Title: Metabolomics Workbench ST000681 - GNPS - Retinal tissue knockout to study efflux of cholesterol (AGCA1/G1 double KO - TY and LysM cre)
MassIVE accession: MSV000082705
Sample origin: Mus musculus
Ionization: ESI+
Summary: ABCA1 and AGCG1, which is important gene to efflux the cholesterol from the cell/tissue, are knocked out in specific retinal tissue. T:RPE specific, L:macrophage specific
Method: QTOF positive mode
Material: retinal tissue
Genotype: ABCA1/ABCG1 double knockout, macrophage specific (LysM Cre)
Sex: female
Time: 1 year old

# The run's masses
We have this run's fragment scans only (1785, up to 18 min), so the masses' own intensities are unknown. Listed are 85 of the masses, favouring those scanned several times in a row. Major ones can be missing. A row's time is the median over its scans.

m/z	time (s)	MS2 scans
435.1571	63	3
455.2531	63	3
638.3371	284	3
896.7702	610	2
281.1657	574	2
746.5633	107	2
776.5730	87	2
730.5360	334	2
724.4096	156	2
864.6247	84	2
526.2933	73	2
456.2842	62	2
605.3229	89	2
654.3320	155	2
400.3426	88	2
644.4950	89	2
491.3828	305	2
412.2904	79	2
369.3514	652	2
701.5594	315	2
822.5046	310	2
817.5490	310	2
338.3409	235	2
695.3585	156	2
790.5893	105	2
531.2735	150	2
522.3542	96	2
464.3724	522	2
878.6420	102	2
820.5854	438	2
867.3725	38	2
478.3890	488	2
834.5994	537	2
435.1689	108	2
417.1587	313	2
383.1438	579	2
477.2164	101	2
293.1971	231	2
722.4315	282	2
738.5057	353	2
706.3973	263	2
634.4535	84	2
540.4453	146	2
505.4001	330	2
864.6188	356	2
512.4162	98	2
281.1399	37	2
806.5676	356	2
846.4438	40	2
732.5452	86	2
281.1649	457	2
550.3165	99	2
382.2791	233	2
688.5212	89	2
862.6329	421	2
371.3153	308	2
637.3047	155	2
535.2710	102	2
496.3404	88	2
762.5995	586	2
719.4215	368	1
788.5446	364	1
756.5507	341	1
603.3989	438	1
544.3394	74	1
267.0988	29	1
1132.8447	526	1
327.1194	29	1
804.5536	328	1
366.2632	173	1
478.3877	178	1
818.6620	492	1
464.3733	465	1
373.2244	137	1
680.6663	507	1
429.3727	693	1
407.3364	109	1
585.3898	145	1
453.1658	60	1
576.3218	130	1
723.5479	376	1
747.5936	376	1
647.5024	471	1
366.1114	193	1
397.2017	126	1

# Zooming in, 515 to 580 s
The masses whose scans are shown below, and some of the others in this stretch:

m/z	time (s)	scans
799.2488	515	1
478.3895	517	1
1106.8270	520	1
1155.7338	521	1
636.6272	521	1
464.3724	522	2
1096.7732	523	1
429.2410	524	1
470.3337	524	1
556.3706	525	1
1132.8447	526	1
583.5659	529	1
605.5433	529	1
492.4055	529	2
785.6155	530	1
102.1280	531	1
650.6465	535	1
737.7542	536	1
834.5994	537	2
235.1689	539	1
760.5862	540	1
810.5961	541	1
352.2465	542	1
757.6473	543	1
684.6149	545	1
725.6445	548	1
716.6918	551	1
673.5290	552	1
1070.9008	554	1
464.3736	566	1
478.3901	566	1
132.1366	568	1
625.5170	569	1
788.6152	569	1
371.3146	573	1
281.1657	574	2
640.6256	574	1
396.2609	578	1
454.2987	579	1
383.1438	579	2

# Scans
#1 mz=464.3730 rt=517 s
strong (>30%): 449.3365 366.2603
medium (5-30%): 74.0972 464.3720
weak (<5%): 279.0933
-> Best ion formula, uncertain: C28H50NO4+. A better scan would help confirm this. Much of the strong signal is not assigned to this ion.

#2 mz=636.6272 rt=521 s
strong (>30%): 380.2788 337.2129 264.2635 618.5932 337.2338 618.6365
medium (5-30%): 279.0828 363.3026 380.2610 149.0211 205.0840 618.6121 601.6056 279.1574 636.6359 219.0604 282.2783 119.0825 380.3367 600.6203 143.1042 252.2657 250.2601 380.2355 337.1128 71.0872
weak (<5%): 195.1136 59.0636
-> Best ion formula, uncertain: C41H82NO3+. Much of the strong signal is not assigned to this ion.

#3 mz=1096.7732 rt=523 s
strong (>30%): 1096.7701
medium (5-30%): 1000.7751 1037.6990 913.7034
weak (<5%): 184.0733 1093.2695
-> Best ion formula, uncertain: C66H108NNaO8P+.

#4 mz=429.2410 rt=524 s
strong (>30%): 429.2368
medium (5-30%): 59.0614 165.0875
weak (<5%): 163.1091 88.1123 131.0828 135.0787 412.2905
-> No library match. No confident formula. Small ions: 88.1123 C5H14N+, 59.0614 C2H7N2+.

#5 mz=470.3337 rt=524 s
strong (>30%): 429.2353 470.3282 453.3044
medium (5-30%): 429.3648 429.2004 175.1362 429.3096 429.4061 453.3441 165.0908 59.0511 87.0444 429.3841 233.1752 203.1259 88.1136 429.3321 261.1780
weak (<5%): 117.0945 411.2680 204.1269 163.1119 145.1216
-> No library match. No confident formula. Mass differences fit NH3 to 453.3044. Small ions: 87.0444 C4H7O2+.

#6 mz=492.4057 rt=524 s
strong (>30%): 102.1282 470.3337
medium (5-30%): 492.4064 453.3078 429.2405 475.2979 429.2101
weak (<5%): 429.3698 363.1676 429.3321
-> Best ion formula, uncertain: C30H54NO4+. A better scan would help confirm this.
Candidates for C30H53NO4 [M+H]+, with the chance of each:
  CCCCCCNC(=O)CCC(C)C1CCC2C3C(O)CC4CC(O)CCC4(C)C3CC(O)C12C, p=0.11
  CCCCCCNC(=O)CCC(C)C1CCC2C3C(O)C(O)C4CC(O)CCC4(C)C3CCC12C (in silico), p=0.03
  not listed, p=0.86
Peak assignments:
  m/z 102.1282 C6H16N+
  m/z 429.3698 C29H49O2+ (CH5NO2 lost)
  m/z 492.4064 precursor

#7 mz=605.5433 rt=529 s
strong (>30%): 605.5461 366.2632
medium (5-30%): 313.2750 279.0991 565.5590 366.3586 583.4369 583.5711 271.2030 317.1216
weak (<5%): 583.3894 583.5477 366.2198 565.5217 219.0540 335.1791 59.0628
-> Best ion formula, uncertain: C37H74NaO4+. Another ion of the same compound would help confirm this.

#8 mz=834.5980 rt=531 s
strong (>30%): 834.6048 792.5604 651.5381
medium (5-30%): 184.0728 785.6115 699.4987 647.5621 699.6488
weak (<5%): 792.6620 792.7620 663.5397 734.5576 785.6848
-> C48H85NO8P+; most likely C48H84NO8P as [M+H]+. No structure assigned. A better scan would help confirm this.
Peak assignments:
  m/z 184.0728 C5H15NO4P+
  m/z 647.5621 C41H75O5+
  m/z 699.6488 C46H85NO3+•
  m/z 792.5604 C46H81O8P+•
  m/z 834.6048 precursor

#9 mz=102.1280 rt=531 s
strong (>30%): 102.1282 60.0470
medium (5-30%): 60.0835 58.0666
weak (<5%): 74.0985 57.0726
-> Best ion formula, uncertain: C6H16N+.

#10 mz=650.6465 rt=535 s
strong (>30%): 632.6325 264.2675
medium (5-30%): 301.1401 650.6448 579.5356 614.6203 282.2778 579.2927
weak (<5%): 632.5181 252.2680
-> Cer 18:1;O2/24:0, C42H83NO3, [M+H]+; ceramide by its class-specific fragments.
Peak assignments:
  m/z 264.2675 C18H34N+
  m/z 282.2778 C18H36NO+
  m/z 614.6203 C42H80NO+ (2 H2O lost)
  m/z 632.6325 C42H82NO2+ (H2O lost)
  m/z 650.6448 precursor

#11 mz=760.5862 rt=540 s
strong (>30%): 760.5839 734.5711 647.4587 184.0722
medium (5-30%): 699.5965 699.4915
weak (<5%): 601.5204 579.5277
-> PC 34:1, C42H82NO8P, [M+H]+; phosphatidylcholine by its class-specific fragments.
Peak assignments:
  m/z 184.0722 C5H15NO4P+
  m/z 734.5711 C40H81NO8P+ (C2H2 lost)
  m/z 760.5839 precursor

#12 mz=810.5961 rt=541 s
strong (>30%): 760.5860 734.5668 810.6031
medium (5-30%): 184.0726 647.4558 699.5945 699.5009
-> C46H85NO8P+; most likely C46H84NO8P as [M+H]+. No structure assigned. A better scan would help confirm this.
Peak assignments:
  m/z 184.0726 C5H15NO4P+
  m/z 699.5945 C45H79O5+
  m/z 734.5668 C40H81NO8P+ (C6H4 lost)
  m/z 760.5860 C42H83NO8P+ (C4H2 lost)
  m/z 810.6031 precursor

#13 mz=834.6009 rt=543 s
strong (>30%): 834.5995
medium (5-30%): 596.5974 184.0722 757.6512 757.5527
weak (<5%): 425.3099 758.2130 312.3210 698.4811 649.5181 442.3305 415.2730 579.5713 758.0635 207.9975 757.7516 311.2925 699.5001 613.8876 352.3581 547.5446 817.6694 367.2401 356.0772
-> PC 40:6, C48H84NO8P, [M+H]+; phosphatidylcholine by its class-specific fragments.
Peak assignments:
  m/z 184.0722 C5H15NO4P+
  m/z 579.5713 C38H75O3+
  m/z 596.5974 C38H78NO3+
  m/z 757.5527 C46H78O6P+ (C2H7NO2 lost)
  m/z 834.5995 precursor

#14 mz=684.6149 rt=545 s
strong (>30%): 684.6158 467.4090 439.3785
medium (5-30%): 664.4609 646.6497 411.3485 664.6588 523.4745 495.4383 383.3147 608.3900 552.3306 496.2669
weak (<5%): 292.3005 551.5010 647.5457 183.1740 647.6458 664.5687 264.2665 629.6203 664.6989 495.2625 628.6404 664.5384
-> Level 3: TG 38:0 | C41H78O6 | [M+NH4]+.
Peak assignments:
  m/z 183.1740 C12H23O+
  m/z 264.2665 C18H34N+
  m/z 292.3005 C20H38N+
  m/z 383.3147 C23H43O4+
  m/z 411.3485 C25H47O4+
  m/z 439.3785 C27H51O4+
  m/z 467.4090 C29H55O4+
  m/z 495.4383 C31H59O4+
  m/z 523.4745 C33H63O4+
  m/z 551.5010 C35H67O4+
  m/z 684.6158 precursor

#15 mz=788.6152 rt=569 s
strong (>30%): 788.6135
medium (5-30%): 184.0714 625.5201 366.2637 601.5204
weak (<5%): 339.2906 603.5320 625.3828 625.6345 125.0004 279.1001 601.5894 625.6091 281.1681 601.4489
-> Lipid: PC 36:1 (C44H86NO8P, [M+H]+).
Peak assignments:
  m/z 125.0004 C2H6O4P+
  m/z 339.2906 C21H39O3+
  m/z 366.2637 C21H36NO4+
  m/z 601.5894 C41H77O2+
  m/z 603.5320 C39H71O4+
  m/z 625.5201 C41H69O4+
  m/z 788.6135 precursor

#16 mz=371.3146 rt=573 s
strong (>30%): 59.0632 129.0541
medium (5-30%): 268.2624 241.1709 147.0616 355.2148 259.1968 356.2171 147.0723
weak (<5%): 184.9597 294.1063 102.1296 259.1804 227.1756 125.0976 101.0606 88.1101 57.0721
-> Best ion formula, uncertain: C22H43O4+. The call may need more than this one scan.

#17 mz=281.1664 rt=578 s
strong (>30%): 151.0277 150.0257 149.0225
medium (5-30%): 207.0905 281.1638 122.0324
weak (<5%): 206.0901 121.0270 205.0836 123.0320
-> Best ion formula, uncertain: C16H23O4+. What was isolated is the M+2 isotope of that ion.

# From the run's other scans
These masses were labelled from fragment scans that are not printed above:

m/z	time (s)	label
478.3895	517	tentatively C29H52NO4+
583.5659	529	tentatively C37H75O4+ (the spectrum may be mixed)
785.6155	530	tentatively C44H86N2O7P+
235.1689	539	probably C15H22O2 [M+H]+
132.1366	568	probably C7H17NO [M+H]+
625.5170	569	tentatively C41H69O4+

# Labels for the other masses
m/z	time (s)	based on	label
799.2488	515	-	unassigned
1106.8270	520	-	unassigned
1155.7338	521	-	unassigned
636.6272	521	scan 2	tentatively C41H82NO3+ (the spectrum may be mixed)
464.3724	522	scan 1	tentatively C28H50NO4+ (the spectrum may be mixed)
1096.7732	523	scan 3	tentatively C66H108NNaO8P+
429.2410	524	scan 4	unassigned
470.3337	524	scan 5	unassigned
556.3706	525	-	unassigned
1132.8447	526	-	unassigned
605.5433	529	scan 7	tentatively C37H74NaO4+
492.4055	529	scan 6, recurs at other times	tentatively C30H54NO4+ (perhaps background, or a peak's tail)
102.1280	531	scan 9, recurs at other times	tentatively C6H16N+ (perhaps background, or a peak's tail)
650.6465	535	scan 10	Cer 18:1;O2/24:0, C42H83NO3 [M+H]+
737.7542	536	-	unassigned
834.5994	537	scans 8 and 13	PC 40:6, C48H84NO8P [M+H]+
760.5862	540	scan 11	PC 34:1, C42H82NO8P [M+H]+
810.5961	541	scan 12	probably C46H84NO8P [M+H]+
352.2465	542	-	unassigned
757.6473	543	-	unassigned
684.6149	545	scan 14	TG 38:0, C41H78O6 [M+NH4]+
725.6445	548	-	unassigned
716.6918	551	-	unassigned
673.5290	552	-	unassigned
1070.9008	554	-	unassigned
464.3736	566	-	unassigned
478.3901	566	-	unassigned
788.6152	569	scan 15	PC 36:1, C44H86NO8P [M+H]+
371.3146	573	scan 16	tentatively C22H43O4+
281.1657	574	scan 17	perhaps an isotope peak of C16H23O4+
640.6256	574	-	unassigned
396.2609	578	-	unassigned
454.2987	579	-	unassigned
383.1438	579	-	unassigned